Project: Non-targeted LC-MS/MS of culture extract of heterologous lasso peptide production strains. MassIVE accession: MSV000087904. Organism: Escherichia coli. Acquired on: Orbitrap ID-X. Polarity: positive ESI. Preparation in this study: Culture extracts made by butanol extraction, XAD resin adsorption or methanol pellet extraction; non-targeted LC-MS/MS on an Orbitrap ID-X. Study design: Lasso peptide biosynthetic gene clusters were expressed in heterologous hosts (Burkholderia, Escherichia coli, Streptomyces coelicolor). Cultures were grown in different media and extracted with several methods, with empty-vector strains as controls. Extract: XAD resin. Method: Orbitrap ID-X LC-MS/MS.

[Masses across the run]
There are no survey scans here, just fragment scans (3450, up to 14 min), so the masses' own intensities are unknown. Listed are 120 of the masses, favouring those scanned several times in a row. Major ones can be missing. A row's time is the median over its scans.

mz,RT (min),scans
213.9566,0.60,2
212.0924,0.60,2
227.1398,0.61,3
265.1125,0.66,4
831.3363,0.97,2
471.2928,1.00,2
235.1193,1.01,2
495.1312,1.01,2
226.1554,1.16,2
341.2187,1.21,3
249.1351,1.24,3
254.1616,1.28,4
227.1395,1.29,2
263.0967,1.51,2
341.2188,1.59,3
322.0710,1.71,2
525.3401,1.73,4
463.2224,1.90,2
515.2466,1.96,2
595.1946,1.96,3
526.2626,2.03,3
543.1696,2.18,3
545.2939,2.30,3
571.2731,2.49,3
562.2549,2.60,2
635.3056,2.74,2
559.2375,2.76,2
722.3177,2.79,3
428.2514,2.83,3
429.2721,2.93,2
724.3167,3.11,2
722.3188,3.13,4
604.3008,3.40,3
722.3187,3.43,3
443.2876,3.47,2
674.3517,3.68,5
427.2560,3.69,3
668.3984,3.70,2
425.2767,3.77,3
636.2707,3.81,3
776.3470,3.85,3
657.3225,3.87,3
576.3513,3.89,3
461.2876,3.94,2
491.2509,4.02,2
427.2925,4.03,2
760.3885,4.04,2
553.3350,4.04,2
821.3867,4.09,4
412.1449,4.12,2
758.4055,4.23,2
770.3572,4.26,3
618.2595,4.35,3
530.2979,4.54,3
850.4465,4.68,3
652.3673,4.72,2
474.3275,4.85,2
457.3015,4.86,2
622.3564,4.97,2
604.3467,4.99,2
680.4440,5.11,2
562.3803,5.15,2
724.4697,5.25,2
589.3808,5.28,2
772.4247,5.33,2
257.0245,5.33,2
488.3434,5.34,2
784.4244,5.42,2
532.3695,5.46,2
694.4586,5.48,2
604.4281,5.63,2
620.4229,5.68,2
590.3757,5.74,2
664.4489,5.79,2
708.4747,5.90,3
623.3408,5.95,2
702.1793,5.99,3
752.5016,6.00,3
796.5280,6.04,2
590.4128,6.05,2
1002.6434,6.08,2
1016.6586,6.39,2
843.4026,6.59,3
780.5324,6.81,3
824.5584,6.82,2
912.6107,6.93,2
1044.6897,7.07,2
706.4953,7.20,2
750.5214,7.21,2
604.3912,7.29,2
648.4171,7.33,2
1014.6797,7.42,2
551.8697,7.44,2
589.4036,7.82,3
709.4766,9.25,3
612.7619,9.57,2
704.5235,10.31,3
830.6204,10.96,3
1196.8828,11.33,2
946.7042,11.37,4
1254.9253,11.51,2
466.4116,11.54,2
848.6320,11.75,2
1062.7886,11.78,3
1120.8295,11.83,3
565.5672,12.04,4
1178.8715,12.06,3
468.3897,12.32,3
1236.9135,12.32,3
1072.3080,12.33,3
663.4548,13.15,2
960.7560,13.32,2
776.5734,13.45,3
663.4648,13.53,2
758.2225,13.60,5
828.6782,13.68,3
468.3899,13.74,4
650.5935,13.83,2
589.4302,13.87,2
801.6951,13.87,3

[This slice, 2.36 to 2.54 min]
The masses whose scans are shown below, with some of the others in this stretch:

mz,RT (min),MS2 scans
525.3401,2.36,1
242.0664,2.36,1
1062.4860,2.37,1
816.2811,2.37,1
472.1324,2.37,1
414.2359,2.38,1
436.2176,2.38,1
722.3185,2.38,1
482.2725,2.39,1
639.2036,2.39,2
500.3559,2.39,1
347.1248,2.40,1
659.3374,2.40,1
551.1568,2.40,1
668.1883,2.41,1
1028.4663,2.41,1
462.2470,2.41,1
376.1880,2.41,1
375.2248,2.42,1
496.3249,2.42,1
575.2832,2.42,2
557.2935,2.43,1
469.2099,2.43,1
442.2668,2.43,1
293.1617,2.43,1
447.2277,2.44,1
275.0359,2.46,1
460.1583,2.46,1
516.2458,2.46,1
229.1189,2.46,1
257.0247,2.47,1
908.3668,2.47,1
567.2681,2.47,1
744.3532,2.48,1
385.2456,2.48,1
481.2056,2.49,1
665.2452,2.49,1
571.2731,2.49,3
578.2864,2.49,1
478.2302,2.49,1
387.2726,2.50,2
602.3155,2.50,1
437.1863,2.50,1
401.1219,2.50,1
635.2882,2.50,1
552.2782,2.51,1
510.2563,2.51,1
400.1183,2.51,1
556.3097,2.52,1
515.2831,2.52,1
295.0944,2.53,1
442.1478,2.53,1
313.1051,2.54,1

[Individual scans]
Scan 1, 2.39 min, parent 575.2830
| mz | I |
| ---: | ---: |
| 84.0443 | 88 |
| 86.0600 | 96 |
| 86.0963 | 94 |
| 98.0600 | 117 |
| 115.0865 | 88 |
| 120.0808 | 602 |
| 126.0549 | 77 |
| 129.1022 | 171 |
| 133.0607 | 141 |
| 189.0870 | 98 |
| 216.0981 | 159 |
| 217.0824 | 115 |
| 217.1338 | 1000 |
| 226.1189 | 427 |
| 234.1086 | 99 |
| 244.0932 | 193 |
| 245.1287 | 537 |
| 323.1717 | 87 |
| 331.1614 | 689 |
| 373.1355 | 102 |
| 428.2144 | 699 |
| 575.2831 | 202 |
Likely NC(=O)CCC(NC(=O)C1CCCN1C(=O)C1CCCN1C(=O)C(N)Cc1ccccc1)C(=O)NC(CO)C(=O)O or a close isomer (C27H38N6O8, [M+H]+). Class: Polypeptides.
Peak assignments: m/z 84.0443 C4H6NO+; m/z 86.0600 C4H8NO+; m/z 86.0963 C5H12N+; m/z 98.0600 C5H8NO+; m/z 115.0865 C5H11N2O+; m/z 120.0808 C8H10N+; m/z 126.0549 C6H8NO2+; m/z 129.1022 C6H13N2O+; m/z 133.0607 C4H9N2O3+; m/z 189.0870 C7H13N2O4+; m/z 216.0981 C8H14N3O4+; m/z 217.1338 C13H17N2O+; m/z 226.1189 C10H16N3O3+; m/z 234.1086 C8H16N3O5+; m/z 244.0932 C9H14N3O5+; m/z 245.1287 C14H17N2O2+; m/z 331.1614 C13H23N4O6+; m/z 373.1355 C14H21N4O8+; m/z 428.2144 C18H30N5O7+; m/z 575.2831 precursor

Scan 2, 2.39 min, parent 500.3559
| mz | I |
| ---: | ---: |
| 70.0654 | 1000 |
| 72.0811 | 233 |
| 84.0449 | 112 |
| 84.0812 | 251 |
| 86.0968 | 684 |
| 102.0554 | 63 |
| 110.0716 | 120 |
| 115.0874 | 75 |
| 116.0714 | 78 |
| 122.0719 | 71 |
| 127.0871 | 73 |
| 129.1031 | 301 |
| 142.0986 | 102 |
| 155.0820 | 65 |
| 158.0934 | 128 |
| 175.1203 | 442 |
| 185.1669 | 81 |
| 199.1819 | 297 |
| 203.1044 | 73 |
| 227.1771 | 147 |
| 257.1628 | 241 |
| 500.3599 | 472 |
Likely formula C23H45N7O5 ([M+H]+, ion C23H46N7O5+). Class: Polypeptides.
Peak assignments: m/z 70.0654 C4H8N+; m/z 72.0811 C4H10N+; m/z 84.0449 C4H6NO+; m/z 84.0812 C5H10N+; m/z 86.0968 C5H12N+; m/z 102.0554 C4H8NO2+; m/z 110.0716 C5H8N3+; m/z 115.0874 C5H11N2O+; m/z 116.0714 C5H10NO2+; m/z 122.0719 C6H8N3+; m/z 127.0871 C6H11N2O+; m/z 129.1031 C6H13N2O+; m/z 155.0820 C7H11N2O2+; m/z 203.1044 C9H11N6+; m/z 500.3599 precursor

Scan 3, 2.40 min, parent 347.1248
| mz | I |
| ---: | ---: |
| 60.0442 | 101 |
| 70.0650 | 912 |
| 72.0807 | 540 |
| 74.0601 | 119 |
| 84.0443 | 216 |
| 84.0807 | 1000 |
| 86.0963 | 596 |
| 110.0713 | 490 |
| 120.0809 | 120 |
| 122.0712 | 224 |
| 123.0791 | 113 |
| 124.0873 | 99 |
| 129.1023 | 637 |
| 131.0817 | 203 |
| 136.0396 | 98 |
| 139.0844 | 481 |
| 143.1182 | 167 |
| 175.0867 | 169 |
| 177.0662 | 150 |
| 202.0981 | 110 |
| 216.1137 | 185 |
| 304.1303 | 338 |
Fragments with one fitting formula: 143.1182 C7H15N2O+, 131.0817 C5H11N2O2+, 129.1023 C6H13N2O+, 122.0712 C6H8N3+, 120.0809 C8H10N+, 110.0713 C5H8N3+, 86.0963 C5H12N+, 84.0807 C5H10N+, 84.0443 C4H6NO+, 74.0601 C3H8NO+, 72.0807 C4H10N+, 70.0650 C4H8N+, 60.0442 C2H6NO+. Formula: undetermined. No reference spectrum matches.

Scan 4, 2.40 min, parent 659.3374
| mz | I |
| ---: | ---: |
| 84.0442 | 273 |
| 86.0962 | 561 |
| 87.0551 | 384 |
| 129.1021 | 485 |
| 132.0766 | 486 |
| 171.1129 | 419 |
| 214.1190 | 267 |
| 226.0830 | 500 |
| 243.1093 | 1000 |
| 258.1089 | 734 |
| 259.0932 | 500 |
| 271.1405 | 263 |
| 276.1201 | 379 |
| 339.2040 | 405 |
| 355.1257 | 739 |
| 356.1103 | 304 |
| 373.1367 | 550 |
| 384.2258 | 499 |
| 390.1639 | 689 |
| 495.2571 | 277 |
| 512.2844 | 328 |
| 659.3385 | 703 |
Likely formula C27H46N8O11 ([M+H]+, ion C27H47N8O11+).
Ranked candidates for C27H46N8O11 [M+H]+: CCC(C)C(N)C(=O)NCC(=O)NC(C(=O)NC(CC(N)=O)C(=O)NC(CCC(N)=O)C(=O)NC(CCC(=O)O)C(=O)O)C(C)C (in silico): 0.16; none of these: 0.84
Peak assignments: m/z 84.0442 C4H6NO+; m/z 86.0962 C5H12N+; m/z 87.0551 C3H7N2O+; m/z 129.1021 C6H13N2O+; m/z 132.0766 C4H10N3O2+; m/z 171.1129 C8H15N2O2+; m/z 214.1190 C9H16N3O3+; m/z 659.3385 precursor

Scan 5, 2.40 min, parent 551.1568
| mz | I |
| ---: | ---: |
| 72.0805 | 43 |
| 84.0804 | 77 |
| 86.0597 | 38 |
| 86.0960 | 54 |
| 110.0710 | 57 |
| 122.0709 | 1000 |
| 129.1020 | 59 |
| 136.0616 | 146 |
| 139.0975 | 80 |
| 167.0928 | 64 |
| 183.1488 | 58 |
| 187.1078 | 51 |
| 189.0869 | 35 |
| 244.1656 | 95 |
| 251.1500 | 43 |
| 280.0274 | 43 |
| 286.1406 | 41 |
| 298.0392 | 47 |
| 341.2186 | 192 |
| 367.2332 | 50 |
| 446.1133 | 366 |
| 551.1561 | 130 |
Fragments with one fitting formula: 167.0928 C7H11N4O+, 139.0975 C6H11N4+, 122.0709 C6H8N3+, 110.0710 C5H8N3+, 86.0960 C5H12N+, 84.0804 C5H10N+. Formula: undetermined. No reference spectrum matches.

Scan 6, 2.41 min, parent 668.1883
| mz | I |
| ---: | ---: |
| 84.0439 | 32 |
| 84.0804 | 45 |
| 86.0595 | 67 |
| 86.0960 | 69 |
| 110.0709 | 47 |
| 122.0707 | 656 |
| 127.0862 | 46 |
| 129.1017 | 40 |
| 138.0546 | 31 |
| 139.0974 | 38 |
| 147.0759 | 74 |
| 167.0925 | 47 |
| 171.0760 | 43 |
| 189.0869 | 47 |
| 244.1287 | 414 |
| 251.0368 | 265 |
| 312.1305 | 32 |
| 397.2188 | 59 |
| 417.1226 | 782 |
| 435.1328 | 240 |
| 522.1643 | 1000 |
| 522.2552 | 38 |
Fragments with one fitting formula: 147.0759 C5H11N2O3+, 122.0707 C6H8N3+, 86.0960 C5H12N+, 86.0595 C4H8NO+. Formula: undetermined. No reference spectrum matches.

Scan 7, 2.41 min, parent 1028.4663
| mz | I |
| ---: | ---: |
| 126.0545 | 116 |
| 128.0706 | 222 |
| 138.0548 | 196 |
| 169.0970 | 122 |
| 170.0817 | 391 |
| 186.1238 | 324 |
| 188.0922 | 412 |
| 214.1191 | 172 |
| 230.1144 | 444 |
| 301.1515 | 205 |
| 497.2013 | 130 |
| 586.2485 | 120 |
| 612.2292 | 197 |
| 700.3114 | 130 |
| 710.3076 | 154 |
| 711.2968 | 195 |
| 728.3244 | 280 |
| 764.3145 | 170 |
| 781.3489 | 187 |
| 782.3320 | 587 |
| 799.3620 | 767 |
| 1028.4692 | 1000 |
Fragments with one fitting formula: 170.0817 C8H12NO3+, 128.0706 C6H10NO2+. Formula: undetermined. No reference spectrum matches.

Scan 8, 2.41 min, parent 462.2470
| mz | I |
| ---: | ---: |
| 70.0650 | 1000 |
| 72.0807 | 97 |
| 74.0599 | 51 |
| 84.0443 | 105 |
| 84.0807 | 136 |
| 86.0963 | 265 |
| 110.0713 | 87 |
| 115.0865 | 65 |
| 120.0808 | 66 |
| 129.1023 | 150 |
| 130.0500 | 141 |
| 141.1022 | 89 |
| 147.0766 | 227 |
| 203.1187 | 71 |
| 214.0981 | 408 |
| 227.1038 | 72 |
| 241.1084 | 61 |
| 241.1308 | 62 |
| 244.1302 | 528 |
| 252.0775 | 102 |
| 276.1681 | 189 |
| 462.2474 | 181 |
Fragments with one fitting formula: 147.0766 C5H11N2O3+, 141.1022 C7H13N2O+, 130.0500 C5H8NO3+, 129.1023 C6H13N2O+, 120.0808 C8H10N+, 115.0865 C5H11N2O+, 110.0713 C5H8N3+, 86.0963 C5H12N+, 84.0807 C5H10N+, 84.0443 C4H6NO+, 74.0599 C3H8NO+, 72.0807 C4H10N+, 70.0650 C4H8N+. Formula: undetermined. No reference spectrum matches.

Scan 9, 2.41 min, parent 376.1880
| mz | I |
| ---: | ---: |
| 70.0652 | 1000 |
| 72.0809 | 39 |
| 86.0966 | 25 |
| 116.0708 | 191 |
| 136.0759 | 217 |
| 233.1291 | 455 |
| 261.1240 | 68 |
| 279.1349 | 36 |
Tentatively Pro-Tyr-Pro, O=C(NC(Cc1ccc(O)cc1)C(=O)N1CCCC1C(=O)O)C1CCCN1 or a related isomer (C19H25N3O5, [M+H]+).
Peak assignments: m/z 70.0652 C4H8N+; m/z 116.0708 C5H10NO2+; m/z 136.0759 C8H10NO+; m/z 233.1291 C13H17N2O2+; m/z 261.1240 C14H17N2O3+

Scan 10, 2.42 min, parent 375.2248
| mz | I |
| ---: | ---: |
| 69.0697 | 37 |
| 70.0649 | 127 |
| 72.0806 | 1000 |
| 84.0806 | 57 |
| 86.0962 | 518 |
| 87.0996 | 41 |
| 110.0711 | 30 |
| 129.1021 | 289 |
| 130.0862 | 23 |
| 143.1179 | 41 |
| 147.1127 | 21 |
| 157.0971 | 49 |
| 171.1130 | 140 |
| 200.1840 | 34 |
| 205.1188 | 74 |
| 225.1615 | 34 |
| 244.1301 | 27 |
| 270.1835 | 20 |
The ion is C16H31N4O6+.
Peak assignments: m/z 70.0649 C4H8N+; m/z 72.0806 C4H10N+; m/z 84.0806 C5H10N+; m/z 86.0962 C5H12N+; m/z 129.1021 C6H13N2O+; m/z 143.1179 C7H15N2O+; m/z 157.0971 C7H13N2O2+; m/z 171.1130 C8H15N2O2+; m/z 205.1188 C8H17N2O4+

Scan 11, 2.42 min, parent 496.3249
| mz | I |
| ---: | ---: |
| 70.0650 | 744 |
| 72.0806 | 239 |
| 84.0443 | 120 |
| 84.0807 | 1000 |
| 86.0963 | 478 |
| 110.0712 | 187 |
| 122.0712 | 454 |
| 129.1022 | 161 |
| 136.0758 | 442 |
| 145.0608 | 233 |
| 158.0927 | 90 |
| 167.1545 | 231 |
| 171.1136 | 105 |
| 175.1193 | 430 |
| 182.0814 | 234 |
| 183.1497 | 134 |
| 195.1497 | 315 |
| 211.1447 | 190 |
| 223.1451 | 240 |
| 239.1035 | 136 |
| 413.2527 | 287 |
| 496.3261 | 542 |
Fragments with one fitting formula: 167.1545 C10H19N2+, 145.0608 C5H9N2O3+, 136.0758 C8H10NO+, 129.1022 C6H13N2O+, 122.0712 C6H8N3+, 110.0712 C5H8N3+, 86.0963 C5H12N+, 84.0807 C5H10N+, 84.0443 C4H6NO+, 72.0806 C4H10N+, 70.0650 C4H8N+. Ranked ion formulas (unconfirmed): C23H42N7O5+ 0.15. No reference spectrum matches.

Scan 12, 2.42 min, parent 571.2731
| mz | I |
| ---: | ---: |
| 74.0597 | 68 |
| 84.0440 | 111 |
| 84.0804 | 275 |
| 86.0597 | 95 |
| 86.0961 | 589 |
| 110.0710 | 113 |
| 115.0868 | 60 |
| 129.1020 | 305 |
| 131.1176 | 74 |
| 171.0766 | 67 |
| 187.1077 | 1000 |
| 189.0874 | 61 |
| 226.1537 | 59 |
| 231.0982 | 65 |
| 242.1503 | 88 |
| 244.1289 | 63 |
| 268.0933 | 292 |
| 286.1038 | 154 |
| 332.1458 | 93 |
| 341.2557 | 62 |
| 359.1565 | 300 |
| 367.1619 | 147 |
Ion formula probably C24H39N6O10+.
Peak assignments: m/z 74.0597 C3H8NO+; m/z 84.0440 C4H6NO+; m/z 84.0804 C5H10N+; m/z 86.0597 C4H8NO+; m/z 86.0961 C5H12N+; m/z 110.0710 C5H8N3+; m/z 115.0868 C5H11N2O+; m/z 129.1020 C6H13N2O+; m/z 131.1176 C6H15N2O+; m/z 171.0766 C7H11N2O3+; m/z 187.1077 C8H15N2O3+; m/z 242.1503 C11H20N3O3+; m/z 244.1289 C10H18N3O4+; m/z 268.0933 C11H14N3O5+; m/z 286.1038 C11H16N3O6+; m/z 332.1458 C13H22N3O7+; m/z 341.2557 C17H33N4O3+; m/z 359.1565 C14H23N4O7+; m/z 367.1619 C16H23N4O6+

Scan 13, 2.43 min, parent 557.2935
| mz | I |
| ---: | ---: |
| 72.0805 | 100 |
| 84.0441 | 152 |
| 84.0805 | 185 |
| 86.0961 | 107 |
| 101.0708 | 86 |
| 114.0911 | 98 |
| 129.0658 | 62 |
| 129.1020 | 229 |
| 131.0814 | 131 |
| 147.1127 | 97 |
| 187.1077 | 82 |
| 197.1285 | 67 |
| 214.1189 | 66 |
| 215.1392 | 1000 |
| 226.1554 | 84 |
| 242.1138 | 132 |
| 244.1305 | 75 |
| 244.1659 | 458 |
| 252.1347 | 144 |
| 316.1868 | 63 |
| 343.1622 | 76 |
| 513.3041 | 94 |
Ion formula probably C24H41N6O9+.
Peak assignments: m/z 72.0805 C4H10N+; m/z 84.0441 C4H6NO+; m/z 84.0805 C5H10N+; m/z 86.0961 C5H12N+; m/z 101.0708 C4H9N2O+; m/z 114.0911 C6H12NO+; m/z 129.0658 C5H9N2O2+; m/z 129.1020 C6H13N2O+; m/z 131.0814 C5H11N2O2+; m/z 147.1127 C6H15N2O2+; m/z 187.1077 C8H15N2O3+; m/z 197.1285 C10H17N2O2+; m/z 214.1189 C9H16N3O3+; m/z 215.1392 C10H19N2O3+; m/z 226.1554 C11H20N3O2+; m/z 242.1138 C10H16N3O4+; m/z 244.1659 C11H22N3O3+; m/z 252.1347 C12H18N3O3+; m/z 316.1868 C14H26N3O5+; m/z 343.1622 C14H23N4O6+; m/z 513.3041 C23H41N6O7+ loss of CO2

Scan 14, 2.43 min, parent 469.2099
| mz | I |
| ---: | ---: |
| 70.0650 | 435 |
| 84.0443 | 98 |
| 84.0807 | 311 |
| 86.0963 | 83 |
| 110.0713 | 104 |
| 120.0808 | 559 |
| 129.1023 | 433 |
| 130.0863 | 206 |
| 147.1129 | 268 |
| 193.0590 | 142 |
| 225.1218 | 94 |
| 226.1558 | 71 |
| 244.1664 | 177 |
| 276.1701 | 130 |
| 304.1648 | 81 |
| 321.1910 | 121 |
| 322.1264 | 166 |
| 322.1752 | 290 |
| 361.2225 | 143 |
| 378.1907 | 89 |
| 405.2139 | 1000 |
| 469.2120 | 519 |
Likely formula C19H34N4O6S ([M+Na]+, ion C19H34N4NaO6S+). This ion alone may not settle the call.
Peak assignments: m/z 70.0650 C4H8N+; m/z 84.0443 C4H6NO+; m/z 84.0807 C5H10N+; m/z 86.0963 C5H12N+; m/z 110.0713 C5H8N3+; m/z 120.0808 C8H10N+; m/z 129.1023 C6H13N2O+; m/z 130.0863 C6H12NO2+; m/z 147.1129 C6H15N2O2+; m/z 193.0590 C7H10N2NaO3+; m/z 225.1218 C9H18N2NaO3+; m/z 276.1701 C15H22N3O2+; m/z 322.1264 C14H21NNaO6+; m/z 469.2120 precursor

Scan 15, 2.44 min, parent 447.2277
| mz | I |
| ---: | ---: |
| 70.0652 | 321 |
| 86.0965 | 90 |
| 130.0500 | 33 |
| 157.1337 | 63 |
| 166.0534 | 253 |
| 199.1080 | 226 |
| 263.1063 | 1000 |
Appears at about the same time as scan 14, and the two masses fit one molecule, C19H34N4O6S, as [M+Na]+ there and [M+H]+ here. Going by this scan only: Likely magnesium adduct ion: MgC15H36N4O8Na+.

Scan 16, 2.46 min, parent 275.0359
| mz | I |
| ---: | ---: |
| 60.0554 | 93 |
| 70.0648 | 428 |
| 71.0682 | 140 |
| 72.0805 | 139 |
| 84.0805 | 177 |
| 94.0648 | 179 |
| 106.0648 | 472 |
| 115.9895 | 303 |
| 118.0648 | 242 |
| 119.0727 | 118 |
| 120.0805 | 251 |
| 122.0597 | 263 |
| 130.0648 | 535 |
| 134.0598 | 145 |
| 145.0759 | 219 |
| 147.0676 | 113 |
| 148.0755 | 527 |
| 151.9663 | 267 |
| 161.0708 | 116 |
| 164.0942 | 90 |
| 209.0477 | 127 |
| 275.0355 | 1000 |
Ion formula probably C11H13Cl2N2O2+. This ion alone may not settle the call.
Peak assignments: m/z 70.0648 C4H8N+; m/z 72.0805 C4H10N+; m/z 84.0805 C5H10N+; m/z 94.0648 C6H8N+; m/z 106.0648 C7H8N+; m/z 115.9895 C4H3ClNO+; m/z 118.0648 C8H8N+; m/z 119.0727 C8H9N+•; m/z 120.0805 C8H10N+; m/z 122.0597 C7H8NO+; m/z 130.0648 C9H8N+; m/z 134.0598 C8H8NO+; m/z 145.0759 C9H9N2+; m/z 148.0755 C9H10NO+; m/z 151.9663 C4H4Cl2NO+; m/z 161.0708 C9H9N2O+; m/z 164.0942 C9H12N2O+•; m/z 209.0477 C10H10ClN2O+ loss of CH3ClO; m/z 275.0355 precursor

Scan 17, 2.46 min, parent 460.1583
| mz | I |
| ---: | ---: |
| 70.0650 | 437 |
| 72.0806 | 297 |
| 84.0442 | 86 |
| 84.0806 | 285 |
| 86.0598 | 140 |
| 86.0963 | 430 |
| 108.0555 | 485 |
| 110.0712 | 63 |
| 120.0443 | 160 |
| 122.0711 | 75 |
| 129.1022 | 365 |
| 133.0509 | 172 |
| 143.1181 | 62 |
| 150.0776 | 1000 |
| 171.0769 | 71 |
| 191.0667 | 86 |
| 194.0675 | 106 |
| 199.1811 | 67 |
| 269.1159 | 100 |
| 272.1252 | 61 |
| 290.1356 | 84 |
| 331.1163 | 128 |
The ion is C19H22N7O7+. This ion alone may not settle the call.
Peak assignments: m/z 70.0650 C4H8N+; m/z 72.0806 C4H10N+; m/z 84.0442 C4H6NO+; m/z 84.0806 C5H10N+; m/z 86.0598 C4H8NO+; m/z 86.0963 C5H12N+; m/z 108.0555 C5H6N3+; m/z 110.0712 C5H8N3+; m/z 120.0443 C7H6NO+; m/z 122.0711 C6H8N3+; m/z 129.1022 C6H13N2O+; m/z 133.0509 C6H5N4+; m/z 143.1181 C7H15N2O+; m/z 150.0776 C6H8N5+; m/z 171.0769 C7H11N2O3+; m/z 191.0667 C6H11N2O5+; m/z 194.0675 C7H8N5O2+

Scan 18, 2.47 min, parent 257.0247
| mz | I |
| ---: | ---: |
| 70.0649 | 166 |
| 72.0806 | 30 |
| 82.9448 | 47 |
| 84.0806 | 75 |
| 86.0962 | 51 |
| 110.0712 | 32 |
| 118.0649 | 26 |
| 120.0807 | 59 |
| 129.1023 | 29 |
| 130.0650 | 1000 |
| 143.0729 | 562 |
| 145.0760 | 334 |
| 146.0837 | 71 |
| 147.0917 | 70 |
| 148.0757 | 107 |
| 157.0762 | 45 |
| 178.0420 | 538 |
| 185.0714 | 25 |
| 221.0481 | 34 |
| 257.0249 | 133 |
Ion formula probably C11H11Cl2N2O+.
Peak assignments: m/z 70.0649 C4H8N+; m/z 82.9448 CHCl2+; m/z 84.0806 C5H10N+; m/z 120.0807 C8H10N+; m/z 130.0650 C9H8N+; m/z 143.0729 C10H9N+•; m/z 145.0760 C9H9N2+; m/z 147.0917 C9H11N2+; m/z 148.0757 C9H10NO+; m/z 157.0762 C10H9N2+ loss of CH2Cl2O; m/z 178.0420 C10H9ClN+ loss of CH2ClNO; m/z 257.0249 precursor

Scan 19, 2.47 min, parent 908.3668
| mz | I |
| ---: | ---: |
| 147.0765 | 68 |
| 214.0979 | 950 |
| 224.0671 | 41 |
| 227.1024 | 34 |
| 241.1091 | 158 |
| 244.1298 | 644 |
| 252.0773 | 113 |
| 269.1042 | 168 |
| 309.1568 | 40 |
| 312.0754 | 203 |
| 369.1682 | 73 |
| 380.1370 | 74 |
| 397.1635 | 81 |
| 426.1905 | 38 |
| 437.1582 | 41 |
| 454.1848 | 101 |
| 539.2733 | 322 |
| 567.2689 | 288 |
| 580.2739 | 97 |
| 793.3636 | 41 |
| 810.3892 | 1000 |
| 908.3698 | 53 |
Precursor loses H3PO4 to 810.3892. Fragments with one fitting formula: 147.0765 C5H11N2O3+. Formula: undetermined. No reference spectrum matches.

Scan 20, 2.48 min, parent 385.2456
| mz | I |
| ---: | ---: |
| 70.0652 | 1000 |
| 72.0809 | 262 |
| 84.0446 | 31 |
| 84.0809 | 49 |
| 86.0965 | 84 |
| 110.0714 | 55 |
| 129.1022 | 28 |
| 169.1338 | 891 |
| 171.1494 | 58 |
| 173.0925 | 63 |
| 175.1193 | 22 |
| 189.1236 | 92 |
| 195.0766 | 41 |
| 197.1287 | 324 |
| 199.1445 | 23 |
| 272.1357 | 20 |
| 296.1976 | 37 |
Likely formula C18H32N4O5 ([M+H]+, ion C18H33N4O5+). Class: Polypeptides.
Peak assignments: m/z 70.0652 C4H8N+; m/z 72.0809 C4H10N+; m/z 84.0809 C5H10N+; m/z 86.0965 C5H12N+; m/z 110.0714 C5H8N3+; m/z 169.1338 C9H17N2O+; m/z 171.1494 C9H19N2O+; m/z 173.0925 C7H13N2O3+; m/z 189.1236 C8H17N2O3+; m/z 195.0766 C9H11N2O3+; m/z 197.1287 C10H17N2O2+

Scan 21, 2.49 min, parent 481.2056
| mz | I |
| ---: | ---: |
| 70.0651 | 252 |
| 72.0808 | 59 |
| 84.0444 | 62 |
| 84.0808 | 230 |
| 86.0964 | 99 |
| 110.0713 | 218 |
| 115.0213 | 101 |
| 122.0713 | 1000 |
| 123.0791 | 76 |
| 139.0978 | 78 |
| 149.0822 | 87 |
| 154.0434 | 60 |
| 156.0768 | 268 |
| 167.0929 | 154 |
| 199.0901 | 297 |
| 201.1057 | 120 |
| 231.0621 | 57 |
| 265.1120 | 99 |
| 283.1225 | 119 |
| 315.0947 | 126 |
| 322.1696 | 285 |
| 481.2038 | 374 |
Fragments with one fitting formula: 167.0929 C7H11N4O+, 156.0768 C6H10N3O2+, 149.0822 C7H9N4+, 139.0978 C6H11N4+, 122.0713 C6H8N3+, 110.0713 C5H8N3+, 86.0964 C5H12N+, 84.0808 C5H10N+, 84.0444 C4H6NO+, 72.0808 C4H10N+, 70.0651 C4H8N+. Formula: undetermined. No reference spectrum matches.

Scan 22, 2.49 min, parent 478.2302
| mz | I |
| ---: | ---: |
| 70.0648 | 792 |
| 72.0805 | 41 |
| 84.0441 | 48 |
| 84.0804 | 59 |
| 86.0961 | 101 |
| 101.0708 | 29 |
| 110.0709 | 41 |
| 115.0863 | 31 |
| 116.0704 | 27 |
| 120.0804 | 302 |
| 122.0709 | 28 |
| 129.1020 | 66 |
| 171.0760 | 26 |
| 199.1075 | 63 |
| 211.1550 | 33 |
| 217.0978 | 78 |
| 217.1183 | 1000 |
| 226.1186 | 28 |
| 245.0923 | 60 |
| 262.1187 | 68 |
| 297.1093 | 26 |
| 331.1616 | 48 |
Likely formula C22H31N5O7 ([M+H]+, ion C22H32N5O7+). Class: Polypeptides.
Ranked candidates for C22H31N5O7 [M+H]+: CC(O)C(NC(=O)C1CCCN1C(=O)C(CC(N)=O)NC(=O)C(N)Cc1ccccc1)C(=O)O (in silico): 0.20; none of these: 0.80
Peak assignments: m/z 70.0648 C4H8N+; m/z 72.0805 C4H10N+; m/z 84.0441 C4H6NO+; m/z 84.0804 C5H10N+; m/z 86.0961 C5H12N+; m/z 110.0709 C5H8N3+; m/z 120.0804 C8H10N+; m/z 129.1020 C6H13N2O+; m/z 199.1075 C9H15N2O3+; m/z 217.0978 C12H13N2O2+; m/z 217.1183 C9H17N2O4+; m/z 245.0923 C13H13N2O3+; m/z 262.1187 C13H16N3O3+; m/z 331.1616 C13H23N4O6+

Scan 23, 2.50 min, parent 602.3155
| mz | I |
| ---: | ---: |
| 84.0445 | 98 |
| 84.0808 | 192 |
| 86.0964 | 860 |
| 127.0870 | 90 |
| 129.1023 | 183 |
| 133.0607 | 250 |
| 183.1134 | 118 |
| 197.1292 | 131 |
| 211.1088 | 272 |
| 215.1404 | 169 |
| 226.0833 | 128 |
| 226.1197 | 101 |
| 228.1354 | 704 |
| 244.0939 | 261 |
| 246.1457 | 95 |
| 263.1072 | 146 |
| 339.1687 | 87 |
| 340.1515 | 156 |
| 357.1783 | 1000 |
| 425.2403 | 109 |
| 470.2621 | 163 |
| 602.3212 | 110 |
Likely formula C25H43N7O10 ([M+H]+, ion C25H44N7O10+). Class: Polypeptides.
Peak assignments: m/z 84.0445 C4H6NO+; m/z 84.0808 C5H10N+; m/z 86.0964 C5H12N+; m/z 127.0870 C6H11N2O+; m/z 129.1023 C6H13N2O+; m/z 133.0607 C4H9N2O3+; m/z 183.1134 C9H15N2O2+; m/z 197.1292 C10H17N2O2+; m/z 211.1088 C10H15N2O3+; m/z 263.1072 C18H15O2+; m/z 340.1515 C15H22N3O6+; m/z 470.2621 C21H36N5O7+; m/z 602.3212 precursor

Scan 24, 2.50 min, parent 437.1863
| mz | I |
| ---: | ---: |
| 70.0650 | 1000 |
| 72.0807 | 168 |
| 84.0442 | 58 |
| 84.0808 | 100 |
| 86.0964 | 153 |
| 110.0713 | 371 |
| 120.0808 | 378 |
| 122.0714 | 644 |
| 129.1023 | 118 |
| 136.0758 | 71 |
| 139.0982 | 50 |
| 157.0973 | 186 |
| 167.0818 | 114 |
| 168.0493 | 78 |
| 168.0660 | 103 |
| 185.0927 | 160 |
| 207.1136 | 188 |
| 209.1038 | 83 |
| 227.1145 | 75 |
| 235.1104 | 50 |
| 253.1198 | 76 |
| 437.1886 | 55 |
Fragments with one fitting formula: 168.0660 C8H10NO3+, 167.0818 C8H11N2O2+, 157.0973 C7H13N2O2+, 136.0758 C8H10NO+, 129.1023 C6H13N2O+, 122.0714 C6H8N3+, 120.0808 C8H10N+, 110.0713 C5H8N3+, 86.0964 C5H12N+, 84.0808 C5H10N+, 84.0442 C4H6NO+, 72.0807 C4H10N+, 70.0650 C4H8N+. Ranked ion formulas (unconfirmed): C20H29N4O5S+ 0.14. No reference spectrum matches.

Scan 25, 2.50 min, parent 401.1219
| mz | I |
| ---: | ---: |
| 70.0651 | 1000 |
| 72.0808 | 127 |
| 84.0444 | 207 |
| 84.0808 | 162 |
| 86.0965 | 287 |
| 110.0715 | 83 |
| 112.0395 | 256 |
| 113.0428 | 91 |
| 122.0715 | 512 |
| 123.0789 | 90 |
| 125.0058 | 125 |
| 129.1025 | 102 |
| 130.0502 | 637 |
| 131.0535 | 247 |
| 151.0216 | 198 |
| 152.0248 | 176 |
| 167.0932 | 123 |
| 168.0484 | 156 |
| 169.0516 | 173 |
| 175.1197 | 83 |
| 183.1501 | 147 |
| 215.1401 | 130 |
Likely formula C16H21N3O7S ([M+H]+, ion C16H22N3O7S+). Class: Carboxylic acids and derivatives. The selected precursor is its M+1 isotope peak.

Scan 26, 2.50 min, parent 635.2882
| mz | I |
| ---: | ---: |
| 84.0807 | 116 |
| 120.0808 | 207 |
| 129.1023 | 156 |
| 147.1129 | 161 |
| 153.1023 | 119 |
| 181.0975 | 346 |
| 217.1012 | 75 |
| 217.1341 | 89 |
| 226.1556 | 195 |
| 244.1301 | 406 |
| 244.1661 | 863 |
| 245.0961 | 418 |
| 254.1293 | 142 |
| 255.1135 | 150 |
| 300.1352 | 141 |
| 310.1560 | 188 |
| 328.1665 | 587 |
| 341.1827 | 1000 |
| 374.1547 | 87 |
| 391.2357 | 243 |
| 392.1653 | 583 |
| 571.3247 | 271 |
Fragments with one fitting formula: 153.1023 C8H13N2O+, 147.1129 C6H15N2O2+, 129.1023 C6H13N2O+, 120.0808 C8H10N+, 84.0807 C5H10N+. Formula: undetermined. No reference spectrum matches.

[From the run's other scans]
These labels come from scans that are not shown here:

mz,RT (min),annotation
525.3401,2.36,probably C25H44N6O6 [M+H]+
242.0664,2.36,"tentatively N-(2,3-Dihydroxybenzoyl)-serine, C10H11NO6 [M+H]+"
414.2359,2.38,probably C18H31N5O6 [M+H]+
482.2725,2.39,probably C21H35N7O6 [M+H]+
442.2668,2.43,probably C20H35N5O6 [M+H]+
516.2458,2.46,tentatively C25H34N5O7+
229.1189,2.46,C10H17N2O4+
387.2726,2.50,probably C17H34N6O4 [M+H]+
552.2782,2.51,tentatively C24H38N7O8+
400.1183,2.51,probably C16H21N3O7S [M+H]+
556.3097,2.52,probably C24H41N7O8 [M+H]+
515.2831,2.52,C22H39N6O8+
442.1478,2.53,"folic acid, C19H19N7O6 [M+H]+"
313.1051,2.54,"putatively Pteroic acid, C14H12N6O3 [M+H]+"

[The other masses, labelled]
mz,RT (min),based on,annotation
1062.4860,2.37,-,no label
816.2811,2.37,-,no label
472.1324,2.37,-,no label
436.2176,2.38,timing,probably [M+Na]+ of the molecule that gives 414.2359 (C18H31N5O6)
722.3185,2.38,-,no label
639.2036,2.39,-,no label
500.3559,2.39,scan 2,probably C23H45N7O5 [M+H]+
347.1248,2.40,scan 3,no label
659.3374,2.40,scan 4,probably C27H46N8O11 [M+H]+
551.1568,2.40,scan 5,no label
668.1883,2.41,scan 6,no label
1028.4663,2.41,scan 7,no label
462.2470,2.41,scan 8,no label
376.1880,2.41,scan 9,"tentatively Pro-Tyr-Pro or an isomer, C19H25N3O5 [M+H]+"
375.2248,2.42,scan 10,C16H31N4O6+
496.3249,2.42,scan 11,no label
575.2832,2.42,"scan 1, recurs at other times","likely NC(=O)CCC(NC(=O)C1CCCN1C(=O)C1CCCN1C(=O)C(N)Cc1ccccc1)C(=O)NC(CO)C(=O)O or an isomer, C27H38N6O8 [M+H]+ (perhaps background, or a peak's tail)"
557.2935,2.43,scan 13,tentatively C24H41N6O9+
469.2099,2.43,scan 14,probably C19H34N4O6S [M+Na]+
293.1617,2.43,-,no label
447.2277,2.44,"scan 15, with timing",probably [M+H]+ of the molecule that gives 469.2099 (C19H34N4O6S)
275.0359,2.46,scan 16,tentatively C11H13Cl2N2O2+
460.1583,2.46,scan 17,probably C19H22N7O7+
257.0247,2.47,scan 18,tentatively C11H11Cl2N2O+
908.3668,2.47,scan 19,no label
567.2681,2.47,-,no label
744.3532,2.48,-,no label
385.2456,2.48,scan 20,probably C18H32N4O5 [M+H]+
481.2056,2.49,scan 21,no label
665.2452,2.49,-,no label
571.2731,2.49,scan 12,tentatively C24H39N6O10+
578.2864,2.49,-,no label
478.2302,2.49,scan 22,probably C22H31N5O7 [M+H]+
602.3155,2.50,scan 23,probably C25H43N7O10 [M+H]+
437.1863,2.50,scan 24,no label
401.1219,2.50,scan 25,perhaps an isotope peak of C16H22N3O7S+
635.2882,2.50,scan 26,no label
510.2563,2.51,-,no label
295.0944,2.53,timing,probably [M+H-H2O]+ of the molecule that gives 313.1051 (putatively Pteroic acid)

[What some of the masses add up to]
- At 2.38 min, 2 masses probably come from one molecule, C18H31N5O6: 414.2359 [M+H]+ and 436.2176 [M+Na]+.
- At 2.43 min, 2 masses probably come from one molecule, C19H34N4O6S: 469.2099 [M+Na]+ and 447.2277 [M+H]+.
- At 2.54 min, 2 masses probably come from one molecule, putatively Pteroic acid (C14H12N6O3): 313.1051 [M+H]+ and 295.0944 [M+H-H2O]+.